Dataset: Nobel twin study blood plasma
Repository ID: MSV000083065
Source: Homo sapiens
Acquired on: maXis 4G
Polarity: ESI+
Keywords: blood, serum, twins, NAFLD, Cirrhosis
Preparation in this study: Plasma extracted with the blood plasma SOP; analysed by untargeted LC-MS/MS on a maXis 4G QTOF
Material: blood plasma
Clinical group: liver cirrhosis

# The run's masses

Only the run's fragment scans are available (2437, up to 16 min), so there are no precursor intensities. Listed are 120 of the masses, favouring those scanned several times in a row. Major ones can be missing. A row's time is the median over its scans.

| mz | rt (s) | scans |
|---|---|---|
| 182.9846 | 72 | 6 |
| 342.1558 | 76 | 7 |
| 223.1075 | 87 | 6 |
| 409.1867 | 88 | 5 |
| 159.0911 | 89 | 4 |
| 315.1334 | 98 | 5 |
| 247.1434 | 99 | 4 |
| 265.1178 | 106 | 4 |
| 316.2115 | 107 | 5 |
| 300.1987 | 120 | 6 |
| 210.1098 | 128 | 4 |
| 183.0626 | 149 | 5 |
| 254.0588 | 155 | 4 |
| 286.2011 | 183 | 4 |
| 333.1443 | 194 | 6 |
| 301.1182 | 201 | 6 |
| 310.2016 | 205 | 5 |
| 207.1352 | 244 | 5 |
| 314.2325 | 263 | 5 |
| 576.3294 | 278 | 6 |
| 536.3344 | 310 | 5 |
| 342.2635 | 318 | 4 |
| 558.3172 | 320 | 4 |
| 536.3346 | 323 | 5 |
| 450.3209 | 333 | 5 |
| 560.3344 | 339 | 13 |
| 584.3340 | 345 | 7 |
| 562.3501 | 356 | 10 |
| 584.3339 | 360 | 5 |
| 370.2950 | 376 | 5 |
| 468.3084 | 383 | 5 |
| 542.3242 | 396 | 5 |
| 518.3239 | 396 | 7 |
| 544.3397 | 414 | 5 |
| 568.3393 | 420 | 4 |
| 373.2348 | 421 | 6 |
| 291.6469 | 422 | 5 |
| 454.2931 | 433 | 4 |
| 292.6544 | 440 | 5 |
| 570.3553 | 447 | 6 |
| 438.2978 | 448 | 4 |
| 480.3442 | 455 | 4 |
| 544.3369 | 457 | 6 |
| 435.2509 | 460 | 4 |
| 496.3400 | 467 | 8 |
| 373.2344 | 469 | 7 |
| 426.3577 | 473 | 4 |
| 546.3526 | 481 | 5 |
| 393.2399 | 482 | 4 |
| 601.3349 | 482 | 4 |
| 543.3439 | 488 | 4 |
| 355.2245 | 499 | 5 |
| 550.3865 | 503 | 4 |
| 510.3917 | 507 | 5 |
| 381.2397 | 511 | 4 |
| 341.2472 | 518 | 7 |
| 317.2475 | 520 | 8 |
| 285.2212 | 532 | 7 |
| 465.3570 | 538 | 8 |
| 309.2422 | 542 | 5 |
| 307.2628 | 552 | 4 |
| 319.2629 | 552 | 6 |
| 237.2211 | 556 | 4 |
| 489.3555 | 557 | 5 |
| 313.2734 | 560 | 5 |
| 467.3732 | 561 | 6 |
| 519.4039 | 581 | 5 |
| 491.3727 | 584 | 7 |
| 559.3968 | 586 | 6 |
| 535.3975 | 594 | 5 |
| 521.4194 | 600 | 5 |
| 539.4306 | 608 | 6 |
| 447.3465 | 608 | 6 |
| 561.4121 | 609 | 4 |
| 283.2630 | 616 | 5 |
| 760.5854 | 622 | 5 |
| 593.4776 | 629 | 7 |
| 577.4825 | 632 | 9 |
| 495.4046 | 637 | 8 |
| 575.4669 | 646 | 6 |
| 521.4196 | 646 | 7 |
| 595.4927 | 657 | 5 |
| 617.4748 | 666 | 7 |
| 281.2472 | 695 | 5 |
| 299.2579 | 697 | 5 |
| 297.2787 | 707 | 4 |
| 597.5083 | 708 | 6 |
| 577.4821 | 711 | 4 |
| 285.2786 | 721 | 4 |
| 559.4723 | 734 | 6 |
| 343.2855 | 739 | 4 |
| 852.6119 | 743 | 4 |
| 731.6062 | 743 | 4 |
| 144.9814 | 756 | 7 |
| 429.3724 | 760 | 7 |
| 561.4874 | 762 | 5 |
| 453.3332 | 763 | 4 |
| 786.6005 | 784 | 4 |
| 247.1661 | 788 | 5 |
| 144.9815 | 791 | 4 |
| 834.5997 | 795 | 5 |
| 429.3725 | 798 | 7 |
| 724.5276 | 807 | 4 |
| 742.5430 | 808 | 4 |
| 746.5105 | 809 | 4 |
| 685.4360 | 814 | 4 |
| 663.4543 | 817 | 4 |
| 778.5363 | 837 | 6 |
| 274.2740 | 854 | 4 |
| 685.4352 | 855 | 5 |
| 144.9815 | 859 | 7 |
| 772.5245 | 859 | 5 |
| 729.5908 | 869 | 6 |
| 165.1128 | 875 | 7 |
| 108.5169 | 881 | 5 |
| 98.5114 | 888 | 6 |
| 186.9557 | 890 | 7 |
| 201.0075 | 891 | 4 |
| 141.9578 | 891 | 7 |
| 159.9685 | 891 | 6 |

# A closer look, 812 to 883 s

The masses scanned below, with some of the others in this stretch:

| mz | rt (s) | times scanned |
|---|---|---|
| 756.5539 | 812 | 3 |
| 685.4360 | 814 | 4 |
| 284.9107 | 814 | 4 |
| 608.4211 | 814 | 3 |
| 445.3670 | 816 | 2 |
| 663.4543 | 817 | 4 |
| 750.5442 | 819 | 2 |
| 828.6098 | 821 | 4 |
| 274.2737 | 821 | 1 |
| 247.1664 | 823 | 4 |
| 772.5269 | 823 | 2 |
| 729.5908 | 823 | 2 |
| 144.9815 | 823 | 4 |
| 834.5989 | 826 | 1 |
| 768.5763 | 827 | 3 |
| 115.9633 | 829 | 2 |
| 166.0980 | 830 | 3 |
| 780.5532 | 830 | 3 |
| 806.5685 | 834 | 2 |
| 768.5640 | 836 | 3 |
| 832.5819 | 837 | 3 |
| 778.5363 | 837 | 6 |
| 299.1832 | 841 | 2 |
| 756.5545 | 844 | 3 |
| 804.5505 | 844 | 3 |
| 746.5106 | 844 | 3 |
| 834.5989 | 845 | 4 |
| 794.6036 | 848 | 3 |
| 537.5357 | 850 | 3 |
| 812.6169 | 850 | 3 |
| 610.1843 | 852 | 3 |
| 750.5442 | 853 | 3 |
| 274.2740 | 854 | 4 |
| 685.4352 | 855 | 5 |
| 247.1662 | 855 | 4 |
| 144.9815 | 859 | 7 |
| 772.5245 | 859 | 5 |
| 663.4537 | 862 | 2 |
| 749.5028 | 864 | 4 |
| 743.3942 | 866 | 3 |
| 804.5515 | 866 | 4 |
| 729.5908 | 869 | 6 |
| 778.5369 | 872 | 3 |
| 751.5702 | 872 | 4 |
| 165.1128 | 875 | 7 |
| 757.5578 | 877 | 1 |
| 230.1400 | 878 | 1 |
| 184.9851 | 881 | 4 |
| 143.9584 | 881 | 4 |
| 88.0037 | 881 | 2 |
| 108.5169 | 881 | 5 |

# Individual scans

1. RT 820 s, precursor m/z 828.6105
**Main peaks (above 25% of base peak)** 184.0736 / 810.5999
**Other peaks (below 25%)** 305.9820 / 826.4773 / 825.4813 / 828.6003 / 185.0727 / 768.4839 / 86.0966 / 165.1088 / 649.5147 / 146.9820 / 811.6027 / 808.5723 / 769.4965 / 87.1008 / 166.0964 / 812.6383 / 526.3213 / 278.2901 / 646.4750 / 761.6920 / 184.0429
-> Tentative composition C46H87NO9P+.

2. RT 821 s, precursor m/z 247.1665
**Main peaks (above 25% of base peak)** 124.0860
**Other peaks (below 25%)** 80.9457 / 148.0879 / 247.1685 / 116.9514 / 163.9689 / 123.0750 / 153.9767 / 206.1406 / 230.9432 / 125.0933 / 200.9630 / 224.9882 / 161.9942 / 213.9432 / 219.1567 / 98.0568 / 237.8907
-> Tentative composition C12H19N6+. A better scan would help confirm this. Confidence 0.90.
Assigned peaks: m/z 124.0860 C6H10N3+ (loss of C6H9N3)

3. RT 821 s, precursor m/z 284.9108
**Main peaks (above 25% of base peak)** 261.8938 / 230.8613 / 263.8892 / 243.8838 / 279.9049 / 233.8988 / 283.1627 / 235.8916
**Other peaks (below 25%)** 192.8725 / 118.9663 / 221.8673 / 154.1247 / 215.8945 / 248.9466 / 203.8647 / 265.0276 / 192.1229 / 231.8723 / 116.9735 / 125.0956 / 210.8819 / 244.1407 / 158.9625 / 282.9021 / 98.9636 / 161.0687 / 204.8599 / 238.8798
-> Likely inorganic or metal-containing ion. Confidence 0.65.

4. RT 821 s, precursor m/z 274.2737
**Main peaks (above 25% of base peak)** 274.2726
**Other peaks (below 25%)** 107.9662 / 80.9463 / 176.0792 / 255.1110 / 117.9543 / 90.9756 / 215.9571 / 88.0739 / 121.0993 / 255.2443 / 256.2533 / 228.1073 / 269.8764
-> Tentative composition C16H36NO2+.

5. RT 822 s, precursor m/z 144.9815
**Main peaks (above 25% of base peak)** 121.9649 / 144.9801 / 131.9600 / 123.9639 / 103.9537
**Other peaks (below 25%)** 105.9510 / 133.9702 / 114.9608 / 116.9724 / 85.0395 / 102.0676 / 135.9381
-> Likely inorganic or metal-containing ion. Confidence 0.80.

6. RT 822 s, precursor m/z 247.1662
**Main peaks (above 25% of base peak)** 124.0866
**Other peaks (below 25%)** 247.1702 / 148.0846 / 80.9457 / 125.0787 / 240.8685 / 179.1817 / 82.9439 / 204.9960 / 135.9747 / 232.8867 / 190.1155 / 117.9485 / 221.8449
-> Tentative composition C12H19N6+. A better scan would help confirm this. Confidence 0.90.
Assigned peaks: m/z 124.0866 C6H10N3+ (loss of C6H9N3)

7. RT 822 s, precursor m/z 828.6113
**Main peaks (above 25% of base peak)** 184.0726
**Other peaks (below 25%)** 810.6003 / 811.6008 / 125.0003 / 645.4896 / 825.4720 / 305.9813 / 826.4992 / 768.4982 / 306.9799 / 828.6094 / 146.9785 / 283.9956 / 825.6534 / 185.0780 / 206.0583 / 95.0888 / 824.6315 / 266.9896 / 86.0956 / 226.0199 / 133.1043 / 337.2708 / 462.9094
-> Tentatively the lipid PC 38:3;O (C46H86NO9P, [M+H]+). A better scan would help confirm this. Confidence 0.69.
Assigned peaks: m/z 184.0726 C5H15NO4P+; m/z 206.0583 C14H8NO+; m/z 810.6003 C46H85NO8P+ (loss of H2O); m/z 828.6094 C46H87NO9P+ precursor

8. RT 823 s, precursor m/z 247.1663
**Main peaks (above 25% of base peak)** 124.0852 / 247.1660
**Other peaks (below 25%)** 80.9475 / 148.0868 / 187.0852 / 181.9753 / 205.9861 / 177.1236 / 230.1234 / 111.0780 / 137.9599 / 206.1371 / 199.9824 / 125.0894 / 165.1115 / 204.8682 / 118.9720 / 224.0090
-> Tentative composition C12H19N6+. A better scan would help confirm this. Some main peaks are unassigned, so the spectrum may be mixed.

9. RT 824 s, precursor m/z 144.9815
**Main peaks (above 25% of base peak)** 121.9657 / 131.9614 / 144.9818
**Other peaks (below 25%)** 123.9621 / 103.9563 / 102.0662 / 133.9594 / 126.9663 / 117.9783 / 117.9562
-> Likely inorganic or metal-containing ion. Confidence 0.80.

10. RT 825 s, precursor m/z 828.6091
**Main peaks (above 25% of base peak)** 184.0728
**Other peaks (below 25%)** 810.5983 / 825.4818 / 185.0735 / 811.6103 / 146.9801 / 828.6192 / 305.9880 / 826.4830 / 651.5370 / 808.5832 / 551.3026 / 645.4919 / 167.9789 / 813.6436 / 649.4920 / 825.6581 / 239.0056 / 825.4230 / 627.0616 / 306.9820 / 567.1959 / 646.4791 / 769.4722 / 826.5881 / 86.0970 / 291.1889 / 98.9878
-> Tentatively the lipid PC 38:3;O (C46H86NO9P, [M+H]+). A better scan would help confirm this. Confidence 0.69.
Assigned peaks: m/z 184.0728 C5H15NO4P+; m/z 810.5983 C46H85NO8P+ (loss of H2O)

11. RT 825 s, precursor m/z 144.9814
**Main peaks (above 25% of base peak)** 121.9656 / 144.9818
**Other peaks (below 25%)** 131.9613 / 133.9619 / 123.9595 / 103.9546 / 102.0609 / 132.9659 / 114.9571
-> Likely inorganic or metal-containing ion. Confidence 0.80.

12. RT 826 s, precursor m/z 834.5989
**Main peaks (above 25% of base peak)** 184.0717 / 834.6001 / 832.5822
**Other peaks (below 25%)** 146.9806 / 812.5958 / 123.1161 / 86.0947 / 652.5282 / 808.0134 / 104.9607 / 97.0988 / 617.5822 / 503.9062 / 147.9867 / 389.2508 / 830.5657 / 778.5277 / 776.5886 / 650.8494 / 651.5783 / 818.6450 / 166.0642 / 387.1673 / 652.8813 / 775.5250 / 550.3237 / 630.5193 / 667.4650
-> Likely the lipid PC 40:6 (C48H84NO8P, [M+H]+). Confidence 0.83.
Assigned peaks: m/z 123.1161 C9H15+; m/z 166.0642 C12H8N+; m/z 184.0717 C5H15NO4P+; m/z 617.5822 C41H77O3+; m/z 630.5193 C36H73NO5P+; m/z 651.5783 C41H80O3P+ (loss of C7H5NO5); m/z 652.5282 C42H70NO4+ (loss of C6H15O4P); m/z 667.4650 C38H68O7P+ (loss of C10H17NO); m/z 775.5250 C45H76O8P+ (loss of C3H9N); m/z 776.5886 C46H83NO6P+ (loss of C2H2O2); m/z 834.6001 C48H85NO8P+ precursor

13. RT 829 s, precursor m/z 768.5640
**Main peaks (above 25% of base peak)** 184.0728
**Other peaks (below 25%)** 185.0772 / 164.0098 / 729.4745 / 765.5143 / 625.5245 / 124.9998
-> Likely the lipid SM 37:6;O3 (C42H75N2O7P, [M+NH4]+). Confidence 0.75.
Assigned peaks: m/z 164.0098 C4H7NO4P+; m/z 184.0728 C5H15NO4P+

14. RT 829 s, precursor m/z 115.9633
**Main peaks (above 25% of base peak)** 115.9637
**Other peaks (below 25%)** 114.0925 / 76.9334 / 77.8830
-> Likely inorganic or metal-containing ion. A better scan would help confirm this. Confidence 0.75.

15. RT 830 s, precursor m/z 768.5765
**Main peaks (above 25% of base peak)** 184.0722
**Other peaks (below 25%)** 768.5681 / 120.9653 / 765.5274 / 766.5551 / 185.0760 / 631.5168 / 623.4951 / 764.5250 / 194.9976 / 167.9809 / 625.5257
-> Tentative composition C44H81NO7P+. What was isolated is the M+2 isotope of that ion. Confidence 0.55.

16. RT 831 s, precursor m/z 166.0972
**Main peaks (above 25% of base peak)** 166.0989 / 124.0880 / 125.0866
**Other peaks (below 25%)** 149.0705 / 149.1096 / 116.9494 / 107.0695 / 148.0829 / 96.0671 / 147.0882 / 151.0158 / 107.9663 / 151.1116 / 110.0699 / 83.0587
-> Neutral losses: NH3 to 149.0705.

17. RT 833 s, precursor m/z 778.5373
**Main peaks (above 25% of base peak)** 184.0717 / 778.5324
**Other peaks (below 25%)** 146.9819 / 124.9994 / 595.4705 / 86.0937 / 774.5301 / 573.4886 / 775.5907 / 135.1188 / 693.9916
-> Likely the lipid PC 36:6 (C44H76NO8P, [M+H]+). Confidence 0.75.
Assigned peaks: m/z 124.9994 C2H6O4P+; m/z 184.0717 C5H15NO4P+; m/z 595.4705 C39H63O4+ (loss of C5H14NO4P); m/z 778.5324 C44H77NO8P+ precursor

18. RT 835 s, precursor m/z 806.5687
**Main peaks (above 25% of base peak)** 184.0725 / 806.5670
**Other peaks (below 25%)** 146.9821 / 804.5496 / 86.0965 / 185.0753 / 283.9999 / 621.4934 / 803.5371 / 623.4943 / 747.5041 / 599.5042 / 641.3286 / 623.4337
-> C46H81NO8P+; most likely C46H80NO8P as [M+H]+. No structure assigned. Confidence 0.99. Likely class: Glycerophospholipids.
Assigned peaks: m/z 86.0965 C5H12N+; m/z 184.0725 C5H15NO4P+; m/z 806.5670 C46H81NO8P+ precursor

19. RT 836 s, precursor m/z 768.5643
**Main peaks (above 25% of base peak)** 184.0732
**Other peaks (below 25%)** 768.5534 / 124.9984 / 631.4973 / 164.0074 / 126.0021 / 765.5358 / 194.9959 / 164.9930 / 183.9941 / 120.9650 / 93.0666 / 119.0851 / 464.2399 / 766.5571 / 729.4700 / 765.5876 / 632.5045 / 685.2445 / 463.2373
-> Tentative composition C42H79N3O7P+. Confidence 0.58.
Assigned peaks: m/z 184.0732 C5H15NO4P+; m/z 768.5534 C42H79N3O7P+ precursor

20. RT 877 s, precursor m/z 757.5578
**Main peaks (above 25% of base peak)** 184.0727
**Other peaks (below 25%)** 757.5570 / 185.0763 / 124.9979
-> Likely the lipid PC 34:3 (C42H78NO8P, [M+H]+). What was isolated is the M+1 isotope of that ion. Confidence 0.87.

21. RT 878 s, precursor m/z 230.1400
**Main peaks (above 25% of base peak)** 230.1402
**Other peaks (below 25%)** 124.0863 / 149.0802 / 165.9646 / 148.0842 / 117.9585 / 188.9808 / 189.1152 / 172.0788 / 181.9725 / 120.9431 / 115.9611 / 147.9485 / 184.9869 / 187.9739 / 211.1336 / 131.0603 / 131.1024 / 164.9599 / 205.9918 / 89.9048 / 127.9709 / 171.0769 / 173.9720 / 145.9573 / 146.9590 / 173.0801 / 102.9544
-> Tentative composition C12H16N5+. Another ion of the same compound would help confirm this.

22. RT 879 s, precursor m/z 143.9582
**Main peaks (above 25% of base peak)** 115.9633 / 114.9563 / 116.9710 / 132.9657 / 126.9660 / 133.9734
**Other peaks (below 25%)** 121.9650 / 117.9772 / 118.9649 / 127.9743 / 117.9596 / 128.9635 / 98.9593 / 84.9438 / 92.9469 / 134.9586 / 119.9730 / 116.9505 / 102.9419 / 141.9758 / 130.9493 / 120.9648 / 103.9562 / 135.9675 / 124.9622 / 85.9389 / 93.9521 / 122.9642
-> Likely inorganic or metal-containing ion. Confidence 0.80.

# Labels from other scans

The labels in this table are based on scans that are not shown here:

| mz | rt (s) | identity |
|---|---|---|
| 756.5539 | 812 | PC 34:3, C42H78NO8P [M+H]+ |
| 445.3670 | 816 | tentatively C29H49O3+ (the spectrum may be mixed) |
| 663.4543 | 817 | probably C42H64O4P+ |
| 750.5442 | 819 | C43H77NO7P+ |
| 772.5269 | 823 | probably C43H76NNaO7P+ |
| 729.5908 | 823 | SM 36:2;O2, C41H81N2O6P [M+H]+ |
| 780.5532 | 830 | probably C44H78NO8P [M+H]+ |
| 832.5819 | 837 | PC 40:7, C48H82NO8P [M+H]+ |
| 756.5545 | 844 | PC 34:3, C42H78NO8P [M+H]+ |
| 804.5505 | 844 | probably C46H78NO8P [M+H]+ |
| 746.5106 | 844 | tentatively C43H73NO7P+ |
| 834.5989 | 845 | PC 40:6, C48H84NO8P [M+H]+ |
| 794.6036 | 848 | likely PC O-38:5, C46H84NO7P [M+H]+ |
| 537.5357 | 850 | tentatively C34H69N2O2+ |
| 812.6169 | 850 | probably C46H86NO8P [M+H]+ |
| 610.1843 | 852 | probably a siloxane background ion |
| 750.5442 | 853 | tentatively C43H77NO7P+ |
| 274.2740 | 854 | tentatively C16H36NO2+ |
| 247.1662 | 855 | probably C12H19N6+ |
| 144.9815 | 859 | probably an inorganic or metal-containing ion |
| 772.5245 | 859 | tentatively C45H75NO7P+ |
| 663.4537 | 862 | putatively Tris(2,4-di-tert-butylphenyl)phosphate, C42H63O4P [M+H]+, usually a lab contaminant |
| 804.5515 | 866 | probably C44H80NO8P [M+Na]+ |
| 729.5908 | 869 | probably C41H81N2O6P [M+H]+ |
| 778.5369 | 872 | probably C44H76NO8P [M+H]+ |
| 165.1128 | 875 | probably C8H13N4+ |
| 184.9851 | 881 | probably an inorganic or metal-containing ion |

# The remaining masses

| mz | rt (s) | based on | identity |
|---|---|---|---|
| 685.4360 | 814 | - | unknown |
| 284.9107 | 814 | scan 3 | probably an inorganic or metal-containing ion |
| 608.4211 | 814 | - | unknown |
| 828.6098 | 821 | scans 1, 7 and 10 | tentatively PC 38:3;O, C46H86NO9P [M+H]+ |
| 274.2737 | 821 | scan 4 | tentatively C16H36NO2+ |
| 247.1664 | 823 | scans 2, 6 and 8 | tentatively C12H19N6+ |
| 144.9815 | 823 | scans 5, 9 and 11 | probably an inorganic or metal-containing ion |
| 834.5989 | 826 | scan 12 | likely PC 40:6, C48H84NO8P [M+H]+ |
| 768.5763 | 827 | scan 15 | perhaps an isotope peak of C44H81NO7P+ |
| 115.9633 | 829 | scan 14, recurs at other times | probably an inorganic or metal-containing ion (perhaps background, or a peak's tail) |
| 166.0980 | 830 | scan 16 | unknown |
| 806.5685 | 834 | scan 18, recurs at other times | probably C46H80NO8P [M+H]+ (perhaps background, or a peak's tail) |
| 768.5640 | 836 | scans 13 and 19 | likely SM 37:6;O3, C42H75N2O7P [M+NH4]+ |
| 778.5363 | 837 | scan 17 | likely PC 36:6, C44H76NO8P [M+H]+ |
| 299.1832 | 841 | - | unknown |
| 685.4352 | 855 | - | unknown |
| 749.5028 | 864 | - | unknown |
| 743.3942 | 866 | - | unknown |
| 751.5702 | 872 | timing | probably [M+Na]+ of the molecule that gives 729.5908 (C41H81N2O6P) |
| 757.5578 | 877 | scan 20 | perhaps an isotope peak of C42H79NO8P+ |
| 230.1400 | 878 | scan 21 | tentatively C12H16N5+ |
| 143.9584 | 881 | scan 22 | probably an inorganic or metal-containing ion |
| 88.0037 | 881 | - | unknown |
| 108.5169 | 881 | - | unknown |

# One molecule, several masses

- At 869 s, 2 masses probably come from one molecule, C41H81N2O6P: 729.5908 [M+H]+ and 751.5702 [M+Na]+.